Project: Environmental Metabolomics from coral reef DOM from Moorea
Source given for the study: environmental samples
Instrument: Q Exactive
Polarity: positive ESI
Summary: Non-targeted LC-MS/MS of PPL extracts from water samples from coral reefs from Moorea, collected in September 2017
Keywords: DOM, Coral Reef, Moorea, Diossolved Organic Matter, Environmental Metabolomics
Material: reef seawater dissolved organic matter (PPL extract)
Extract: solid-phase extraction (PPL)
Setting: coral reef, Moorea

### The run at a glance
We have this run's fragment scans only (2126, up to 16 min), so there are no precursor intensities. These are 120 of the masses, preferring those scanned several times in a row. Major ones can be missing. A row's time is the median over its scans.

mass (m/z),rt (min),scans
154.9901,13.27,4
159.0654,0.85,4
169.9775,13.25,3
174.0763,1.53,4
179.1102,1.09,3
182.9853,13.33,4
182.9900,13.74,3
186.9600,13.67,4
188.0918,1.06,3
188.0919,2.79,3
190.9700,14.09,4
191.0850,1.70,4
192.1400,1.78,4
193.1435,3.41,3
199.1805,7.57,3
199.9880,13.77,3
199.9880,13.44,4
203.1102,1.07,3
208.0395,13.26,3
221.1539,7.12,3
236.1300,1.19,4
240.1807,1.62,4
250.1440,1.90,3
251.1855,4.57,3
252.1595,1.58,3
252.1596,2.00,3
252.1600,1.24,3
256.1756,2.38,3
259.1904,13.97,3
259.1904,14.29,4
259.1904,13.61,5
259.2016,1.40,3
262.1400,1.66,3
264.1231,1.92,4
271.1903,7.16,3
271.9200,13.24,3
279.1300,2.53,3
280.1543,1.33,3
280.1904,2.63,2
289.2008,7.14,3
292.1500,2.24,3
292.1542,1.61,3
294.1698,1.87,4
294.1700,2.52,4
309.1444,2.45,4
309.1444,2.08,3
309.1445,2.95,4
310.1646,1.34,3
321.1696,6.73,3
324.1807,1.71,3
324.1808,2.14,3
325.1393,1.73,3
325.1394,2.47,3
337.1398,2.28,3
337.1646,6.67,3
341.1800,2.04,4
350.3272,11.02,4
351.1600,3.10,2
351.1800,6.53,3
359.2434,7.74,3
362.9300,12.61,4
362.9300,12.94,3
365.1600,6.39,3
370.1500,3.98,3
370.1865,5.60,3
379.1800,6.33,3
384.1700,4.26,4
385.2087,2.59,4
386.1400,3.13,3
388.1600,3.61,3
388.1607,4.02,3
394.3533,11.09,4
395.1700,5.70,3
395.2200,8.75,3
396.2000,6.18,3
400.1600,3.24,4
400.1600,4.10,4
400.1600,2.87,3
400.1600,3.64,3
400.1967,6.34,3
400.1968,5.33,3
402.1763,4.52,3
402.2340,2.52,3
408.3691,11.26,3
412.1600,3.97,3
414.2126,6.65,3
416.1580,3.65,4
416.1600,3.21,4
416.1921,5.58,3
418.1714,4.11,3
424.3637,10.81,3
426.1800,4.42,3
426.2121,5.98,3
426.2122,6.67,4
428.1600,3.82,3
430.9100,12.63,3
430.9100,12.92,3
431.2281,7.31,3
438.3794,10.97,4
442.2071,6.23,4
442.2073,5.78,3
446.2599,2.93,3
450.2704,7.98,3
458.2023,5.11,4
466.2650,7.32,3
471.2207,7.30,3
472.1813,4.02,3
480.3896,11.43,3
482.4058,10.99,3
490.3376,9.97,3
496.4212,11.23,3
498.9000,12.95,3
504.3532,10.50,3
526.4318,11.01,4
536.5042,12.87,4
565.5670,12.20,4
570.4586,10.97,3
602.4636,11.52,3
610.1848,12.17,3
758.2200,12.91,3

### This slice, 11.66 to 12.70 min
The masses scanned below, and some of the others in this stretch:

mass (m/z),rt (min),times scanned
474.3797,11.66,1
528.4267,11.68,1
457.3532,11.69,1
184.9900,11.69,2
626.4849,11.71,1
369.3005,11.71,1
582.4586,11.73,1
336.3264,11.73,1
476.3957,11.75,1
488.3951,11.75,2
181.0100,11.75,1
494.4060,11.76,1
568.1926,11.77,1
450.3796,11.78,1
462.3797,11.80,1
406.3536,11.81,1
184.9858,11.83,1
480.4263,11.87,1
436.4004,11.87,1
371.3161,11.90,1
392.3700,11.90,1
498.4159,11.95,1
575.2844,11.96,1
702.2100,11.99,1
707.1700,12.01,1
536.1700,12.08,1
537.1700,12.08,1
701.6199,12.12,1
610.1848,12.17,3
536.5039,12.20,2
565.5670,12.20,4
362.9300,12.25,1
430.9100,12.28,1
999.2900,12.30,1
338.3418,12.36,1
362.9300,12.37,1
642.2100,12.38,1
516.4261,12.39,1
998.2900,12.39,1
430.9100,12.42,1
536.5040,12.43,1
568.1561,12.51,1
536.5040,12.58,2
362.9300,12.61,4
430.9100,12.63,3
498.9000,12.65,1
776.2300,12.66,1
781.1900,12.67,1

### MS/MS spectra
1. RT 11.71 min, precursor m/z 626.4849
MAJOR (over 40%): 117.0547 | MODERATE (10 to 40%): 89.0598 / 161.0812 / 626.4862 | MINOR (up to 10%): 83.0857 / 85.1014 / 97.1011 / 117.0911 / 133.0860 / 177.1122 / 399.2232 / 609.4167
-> Tentatively CCCCCCCCCCCCCCCOCCOCCOCCOCCOCCOCCOCCOCC(=O)OC or a related isomer (C32H64O10, [M+NH4]+).
Fragment ions: 626.4862 C32H68NO10+ (precursor); 177.1122 C8H17O4+; 161.0812 C7H13O4+; 133.0860 C6H13O3+; 117.0547 C5H9O3+; 89.0598 C4H9O2+; 85.1014 C6H13+

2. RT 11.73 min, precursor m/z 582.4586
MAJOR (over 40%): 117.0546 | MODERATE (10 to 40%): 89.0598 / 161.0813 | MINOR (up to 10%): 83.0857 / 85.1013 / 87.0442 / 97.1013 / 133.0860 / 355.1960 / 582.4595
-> Likely CCCCCCCCCCCCCCCOCCOCCOCCOCCOCCOCCOCC(=O)OC or a close isomer (C30H60O9, [M+NH4]+). Likely class: Carboxylic acids and derivatives.
Fragment ions: 582.4595 C30H64NO9+ (precursor); 355.1960 C15H31O9+; 161.0813 C7H13O4+; 133.0860 C6H13O3+; 117.0546 C5H9O3+; 89.0598 C4H9O2+; 85.1013 C6H13+

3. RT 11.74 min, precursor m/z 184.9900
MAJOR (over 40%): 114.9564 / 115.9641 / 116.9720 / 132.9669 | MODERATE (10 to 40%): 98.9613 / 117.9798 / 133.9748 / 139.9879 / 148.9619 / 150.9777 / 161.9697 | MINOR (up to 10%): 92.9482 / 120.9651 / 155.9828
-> Likely inorganic or metal-containing ion.

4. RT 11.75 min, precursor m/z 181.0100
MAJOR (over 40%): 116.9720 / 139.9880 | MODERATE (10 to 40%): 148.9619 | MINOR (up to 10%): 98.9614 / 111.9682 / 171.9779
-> Likely inorganic or metal-containing ion.

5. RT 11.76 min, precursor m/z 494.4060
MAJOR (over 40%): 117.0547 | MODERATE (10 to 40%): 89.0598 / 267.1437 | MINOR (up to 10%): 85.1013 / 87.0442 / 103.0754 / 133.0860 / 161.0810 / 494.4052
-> Tentatively CCCCCCCCCCCCCCCOCCOCCOCCOCCOCC(=O)OC or a related isomer (C26H52O7, [M+NH4]+).
Fragment ions: 494.4052 C26H56NO7+ (precursor); 267.1437 C11H23O7+; 161.0810 C7H13O4+; 117.0547 C5H9O3+; 103.0754 C5H11O2+; 85.1013 C6H13+

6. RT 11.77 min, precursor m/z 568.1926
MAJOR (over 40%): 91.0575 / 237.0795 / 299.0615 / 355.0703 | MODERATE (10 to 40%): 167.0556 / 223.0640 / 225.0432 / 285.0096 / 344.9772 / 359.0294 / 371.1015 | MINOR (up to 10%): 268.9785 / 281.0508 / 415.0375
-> Likely siloxane background ion.

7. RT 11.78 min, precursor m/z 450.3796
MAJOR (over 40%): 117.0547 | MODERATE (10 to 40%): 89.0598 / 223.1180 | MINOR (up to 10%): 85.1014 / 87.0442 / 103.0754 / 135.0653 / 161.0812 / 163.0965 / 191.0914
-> Likely methyl 2-[2-[2-(2-pentadecoxyethoxy)ethoxy]ethoxy]acetate, CCCCCCCCCCCCCCCOCCOCCOCCOCC(=O)OC or a close isomer (C24H48O6, [M+NH4]+).
Fragment ions: 223.1180 C9H19O6+; 163.0965 C7H15O4+; 117.0547 C5H9O3+; 87.0442 C4H7O2+; 85.1014 C6H13+

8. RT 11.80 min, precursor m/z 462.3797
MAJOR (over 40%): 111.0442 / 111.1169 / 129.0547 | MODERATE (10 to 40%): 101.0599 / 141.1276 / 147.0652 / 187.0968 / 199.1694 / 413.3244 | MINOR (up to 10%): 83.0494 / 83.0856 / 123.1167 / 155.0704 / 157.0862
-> Best ion formula, uncertain: C25H52NO6+. A better scan would help confirm this.
Fragment ions: 199.1694 C12H23O2+; 187.0968 C9H15O4+; 157.0862 C8H13O3+; 155.0704 C8H11O3+; 147.0652 C6H11O4+; 141.1276 C9H17O+; 129.0547 C6H9O3+; 123.1167 C9H15+; 111.1169 C8H15+; 111.0442 C6H7O2+; 101.0599 C5H9O2+; 83.0856 C6H11+; 83.0494 C5H7O+

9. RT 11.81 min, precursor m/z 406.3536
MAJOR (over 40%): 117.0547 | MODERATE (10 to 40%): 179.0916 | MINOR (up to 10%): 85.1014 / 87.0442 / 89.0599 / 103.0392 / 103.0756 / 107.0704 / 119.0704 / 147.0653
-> Tentatively methyl 2-[2-(2-pentadecoxyethoxy)ethoxy]acetate, CCCCCCCCCCCCCCCOCCOCCOCC(=O)OC or a related isomer (C22H44O5, [M+NH4]+).
Fragment ions: 179.0916 C7H15O5+; 119.0704 C5H11O3+; 117.0547 C5H9O3+; 107.0704 C4H11O3+; 87.0442 C4H7O2+

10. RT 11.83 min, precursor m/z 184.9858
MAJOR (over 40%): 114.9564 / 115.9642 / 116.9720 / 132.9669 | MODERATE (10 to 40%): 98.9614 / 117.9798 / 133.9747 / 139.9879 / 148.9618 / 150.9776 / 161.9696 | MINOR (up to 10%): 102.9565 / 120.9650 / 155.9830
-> Likely inorganic or metal-containing ion.

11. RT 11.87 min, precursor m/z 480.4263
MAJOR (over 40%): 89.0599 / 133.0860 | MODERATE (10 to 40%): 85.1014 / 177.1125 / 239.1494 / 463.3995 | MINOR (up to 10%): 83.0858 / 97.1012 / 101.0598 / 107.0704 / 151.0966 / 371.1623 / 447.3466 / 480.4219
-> Tentatively 2-[2-[2-[2-(2-hexadecoxyethoxy)ethoxy]ethoxy]ethoxy]ethanol, CCCCCCCCCCCCCCCCOCCOCCOCCOCCOCCO or a related isomer (C26H54O6, [M+NH4]+).
Fragment ions: 480.4219 C26H58NO6+ (precursor); 463.3995 C26H55O6+ (NH3 lost); 239.1494 C10H23O6+; 101.0598 C5H9O2+; 97.1012 C7H13+; 85.1014 C6H13+; 83.0858 C6H11+

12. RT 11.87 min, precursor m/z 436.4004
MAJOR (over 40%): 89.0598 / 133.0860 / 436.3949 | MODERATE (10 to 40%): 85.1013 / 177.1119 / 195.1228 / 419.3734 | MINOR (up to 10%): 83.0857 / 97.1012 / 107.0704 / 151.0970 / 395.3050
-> Precursor loses NH3 to 419.3734. Small ions: 151.0970 C6H15O4+, 133.0860 C6H13O3+, 107.0704 C4H11O3+, 89.0598 C4H9O2+, 85.1013 C6H13+. Often a marker: 133.0860 (polyethylene glycol unit), 89.0598 (polyethylene glycol unit); isomers are possible.

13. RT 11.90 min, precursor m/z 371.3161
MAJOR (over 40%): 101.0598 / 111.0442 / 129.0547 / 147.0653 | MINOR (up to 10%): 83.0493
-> [M+H]+ of C22H42O4, probably Di(2-ethylhexyl) adipate, CCCCC(CC)COC(=O)CCCCC(=O)OCC(CC)CCCC.
Fragment ions: 147.0653 C6H11O4+; 129.0547 C6H9O3+; 111.0442 C6H7O2+; 101.0598 C5H9O2+; 83.0493 C5H7O+
Chance of each structure for C22H42O4 [M+H]+: Di(2-ethylhexyl) adipate, CCCCC(CC)COC(=O)CCCCC(=O)OCC(CC)CCCC, p=0.71; bis(2,2,4-trimethylpentyl) hexanedioate, CC(C)CC(C)(C)COC(=O)CCCCC(=O)OCC(C)(C)CC(C)C, p=0.05; Dioctyl adipate, CCCCCCCCOC(=O)CCCCC(=O)OCCCCCCCC, p=0.04; not listed, p=0.20

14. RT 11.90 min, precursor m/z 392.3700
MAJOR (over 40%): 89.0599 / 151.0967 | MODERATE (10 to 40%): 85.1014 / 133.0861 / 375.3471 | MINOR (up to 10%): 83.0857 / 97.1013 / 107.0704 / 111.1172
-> Small ions: 151.0967 C6H15O4+, 133.0861 C6H13O3+, 107.0704 C4H11O3+, 89.0599 C4H9O2+, 85.1014 C6H13+. Often a marker: 133.0861 (polyethylene glycol unit), 89.0599 (polyethylene glycol unit); isomers are possible.

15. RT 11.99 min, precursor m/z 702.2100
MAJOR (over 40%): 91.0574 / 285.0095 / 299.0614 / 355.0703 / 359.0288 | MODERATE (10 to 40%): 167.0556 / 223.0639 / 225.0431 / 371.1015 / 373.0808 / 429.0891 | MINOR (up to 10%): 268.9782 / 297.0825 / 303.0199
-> Likely siloxane background ion.

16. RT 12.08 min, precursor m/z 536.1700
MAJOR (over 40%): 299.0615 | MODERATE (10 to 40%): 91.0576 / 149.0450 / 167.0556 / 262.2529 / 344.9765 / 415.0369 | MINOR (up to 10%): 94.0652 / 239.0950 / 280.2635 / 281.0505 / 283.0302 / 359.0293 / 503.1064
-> Likely siloxane background ion.

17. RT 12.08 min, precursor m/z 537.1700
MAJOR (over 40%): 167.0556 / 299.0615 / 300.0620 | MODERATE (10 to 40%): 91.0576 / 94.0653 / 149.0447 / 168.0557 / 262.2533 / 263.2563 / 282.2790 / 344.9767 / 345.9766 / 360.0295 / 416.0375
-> Small ions: 168.0557 C10H6N3+, 149.0447 C5H9O5+, 94.0653 C6H8N+.

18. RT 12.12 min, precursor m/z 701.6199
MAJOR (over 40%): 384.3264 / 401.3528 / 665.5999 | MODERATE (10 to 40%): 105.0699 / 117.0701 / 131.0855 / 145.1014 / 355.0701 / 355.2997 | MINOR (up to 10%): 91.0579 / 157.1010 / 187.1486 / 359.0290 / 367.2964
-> Tentatively CCCCCCC(O)CCCCCCCCCCC(=O)NCc1cccc(CNC(=O)CCCCCCCCCCC(O)CCCCCC)c1 or a related isomer (C44H80N2O4, [M+H]+).
Fragment ions: 665.5999 C44H77N2O2+ (2 H2O lost); 401.3528 C26H45N2O+; 384.3264 C26H42NO+; 355.2997 C25H39O+; 145.1014 C11H13+; 131.0855 C10H11+; 117.0701 C9H9+; 105.0699 C8H9+

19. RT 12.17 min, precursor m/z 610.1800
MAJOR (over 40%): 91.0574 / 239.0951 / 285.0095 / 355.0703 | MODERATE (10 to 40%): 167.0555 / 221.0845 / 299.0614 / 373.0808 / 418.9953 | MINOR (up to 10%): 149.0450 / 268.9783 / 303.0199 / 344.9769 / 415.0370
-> Likely siloxane background ion.

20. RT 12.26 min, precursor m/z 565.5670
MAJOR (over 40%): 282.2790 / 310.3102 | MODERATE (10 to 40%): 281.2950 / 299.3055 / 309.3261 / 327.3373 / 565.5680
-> Likely N-[2-(hexadecanoylamino)ethyl]octadecanamide, CCCCCCCCCCCCCCCCCC(=O)NCCNC(=O)CCCCCCCCCCCCCCC or a close isomer (C36H72N2O2, [M+H]+). Likely class: Fatty Acyls.
Fragment ions: 565.5680 C36H73N2O2+ (precursor); 327.3373 C20H43N2O+; 310.3102 C20H40NO+; 309.3261 C20H41N2+; 299.3055 C18H39N2O+; 282.2790 C18H36NO+; 281.2950 C18H37N2+

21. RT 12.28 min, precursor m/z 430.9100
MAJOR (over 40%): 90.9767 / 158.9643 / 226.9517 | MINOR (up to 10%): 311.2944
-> Likely salt cluster ion.

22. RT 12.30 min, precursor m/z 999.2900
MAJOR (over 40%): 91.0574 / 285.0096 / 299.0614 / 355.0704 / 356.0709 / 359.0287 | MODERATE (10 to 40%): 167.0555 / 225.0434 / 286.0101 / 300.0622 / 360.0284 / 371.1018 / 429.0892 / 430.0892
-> Likely siloxane background ion.

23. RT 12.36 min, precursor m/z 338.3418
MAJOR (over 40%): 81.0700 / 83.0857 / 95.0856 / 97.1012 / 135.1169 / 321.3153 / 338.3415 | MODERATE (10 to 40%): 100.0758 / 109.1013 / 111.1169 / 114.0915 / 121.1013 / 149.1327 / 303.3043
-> C22H44NO+; most likely C22H43NO as [M+H]+. No structure assigned. Likely class: Fatty Acyls.
Fragment ions: 338.3415 C22H44NO+ (precursor); 321.3153 C22H41O+ (NH3 lost); 303.3043 C22H39+ (H2O + NH3 lost); 149.1327 C11H17+; 135.1169 C10H15+; 121.1013 C9H13+; 114.0915 C6H12NO+; 111.1169 C8H15+; 109.1013 C8H13+; 100.0758 C5H10NO+; 97.1012 C7H13+; 95.0856 C7H11+; 83.0857 C6H11+; 81.0700 C6H9+

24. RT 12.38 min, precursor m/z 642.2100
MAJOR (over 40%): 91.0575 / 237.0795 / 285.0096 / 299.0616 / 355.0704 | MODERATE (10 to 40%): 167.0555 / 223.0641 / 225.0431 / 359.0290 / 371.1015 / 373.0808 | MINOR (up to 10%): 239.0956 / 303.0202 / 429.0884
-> Likely siloxane background ion.

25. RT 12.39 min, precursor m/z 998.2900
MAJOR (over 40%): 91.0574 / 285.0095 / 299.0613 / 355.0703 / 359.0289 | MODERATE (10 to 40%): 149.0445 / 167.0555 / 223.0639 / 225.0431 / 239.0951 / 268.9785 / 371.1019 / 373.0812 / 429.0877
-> Likely siloxane background ion.

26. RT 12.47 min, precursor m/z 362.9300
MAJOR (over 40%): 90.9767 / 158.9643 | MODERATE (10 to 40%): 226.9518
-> Likely salt cluster ion.

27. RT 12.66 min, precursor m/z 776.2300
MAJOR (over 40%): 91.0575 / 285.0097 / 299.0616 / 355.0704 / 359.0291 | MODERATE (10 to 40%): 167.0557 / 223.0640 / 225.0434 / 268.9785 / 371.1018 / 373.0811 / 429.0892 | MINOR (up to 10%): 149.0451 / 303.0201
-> Likely siloxane background ion.

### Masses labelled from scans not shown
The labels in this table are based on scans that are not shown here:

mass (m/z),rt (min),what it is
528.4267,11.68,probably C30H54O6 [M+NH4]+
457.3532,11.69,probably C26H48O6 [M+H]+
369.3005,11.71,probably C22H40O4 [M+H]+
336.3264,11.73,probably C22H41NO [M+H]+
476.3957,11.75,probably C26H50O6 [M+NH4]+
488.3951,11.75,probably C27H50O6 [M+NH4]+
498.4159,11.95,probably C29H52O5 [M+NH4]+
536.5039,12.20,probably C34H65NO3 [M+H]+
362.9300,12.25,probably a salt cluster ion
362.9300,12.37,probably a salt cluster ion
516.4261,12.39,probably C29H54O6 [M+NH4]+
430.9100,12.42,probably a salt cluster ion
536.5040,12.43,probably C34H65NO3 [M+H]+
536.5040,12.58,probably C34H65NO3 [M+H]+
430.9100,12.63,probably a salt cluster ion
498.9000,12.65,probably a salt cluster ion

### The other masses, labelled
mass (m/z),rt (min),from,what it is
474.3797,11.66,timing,probably [M+NH4]+ of the molecule that gives 457.3532 (C26H48O6)
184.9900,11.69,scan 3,probably an inorganic or metal-containing ion
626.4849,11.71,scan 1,"tentatively CCCCCCCCCCCCCCCOCCOCCOCCOCCOCCOCCOCCOCC(=O)OC or an isomer, C32H64O10 [M+NH4]+, usually a lab contaminant"
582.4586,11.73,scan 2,"likely CCCCCCCCCCCCCCCOCCOCCOCCOCCOCCOCCOCC(=O)OC or an isomer, C30H60O9 [M+NH4]+, usually a lab contaminant"
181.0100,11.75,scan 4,probably an inorganic or metal-containing ion
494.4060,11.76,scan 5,"tentatively CCCCCCCCCCCCCCCOCCOCCOCCOCCOCC(=O)OC or an isomer, C26H52O7 [M+NH4]+, usually a lab contaminant"
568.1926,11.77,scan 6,probably a siloxane background ion
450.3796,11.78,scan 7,"likely methyl 2-[2-[2-(2-pentadecoxyethoxy)ethoxy]ethoxy]acetate or an isomer, C24H48O6 [M+NH4]+, usually a lab contaminant"
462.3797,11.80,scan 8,tentatively C25H52NO6+
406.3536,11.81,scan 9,"tentatively methyl 2-[2-(2-pentadecoxyethoxy)ethoxy]acetate or an isomer, C22H44O5 [M+NH4]+, usually a lab contaminant"
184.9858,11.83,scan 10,probably an inorganic or metal-containing ion
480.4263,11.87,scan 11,"tentatively 2-[2-[2-[2-(2-hexadecoxyethoxy)ethoxy]ethoxy]ethoxy]ethanol or an isomer, C26H54O6 [M+NH4]+, usually a lab contaminant"
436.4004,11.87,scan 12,unknown
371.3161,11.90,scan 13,"likely Di(2-ethylhexyl) adipate, C22H42O4 [M+H]+, usually a lab contaminant"
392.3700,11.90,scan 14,unknown
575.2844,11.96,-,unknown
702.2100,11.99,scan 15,probably a siloxane background ion
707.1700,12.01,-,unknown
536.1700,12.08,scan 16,probably a siloxane background ion
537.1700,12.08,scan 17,unknown
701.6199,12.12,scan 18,"tentatively CCCCCCC(O)CCCCCCCCCCC(=O)NCc1cccc(CNC(=O)CCCCCCCCCCC(O)CCCCCC)c1 or an isomer, C44H80N2O4 [M+H]+, usually a lab contaminant"
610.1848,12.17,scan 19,probably a siloxane background ion
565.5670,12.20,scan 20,"likely N-[2-(hexadecanoylamino)ethyl]octadecanamide or an isomer, C36H72N2O2 [M+H]+, usually a lab contaminant"
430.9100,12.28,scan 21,probably a salt cluster ion
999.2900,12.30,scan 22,probably a siloxane background ion
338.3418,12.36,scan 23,probably C22H43NO [M+H]+
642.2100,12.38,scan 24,probably a siloxane background ion
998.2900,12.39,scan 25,probably a siloxane background ion
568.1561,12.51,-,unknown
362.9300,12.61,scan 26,probably a salt cluster ion
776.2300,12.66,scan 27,probably a siloxane background ion
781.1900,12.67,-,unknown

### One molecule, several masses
- At 11.69 min, 2 masses probably come from one molecule, C26H48O6: 457.3532 [M+H]+ and 474.3797 [M+NH4]+.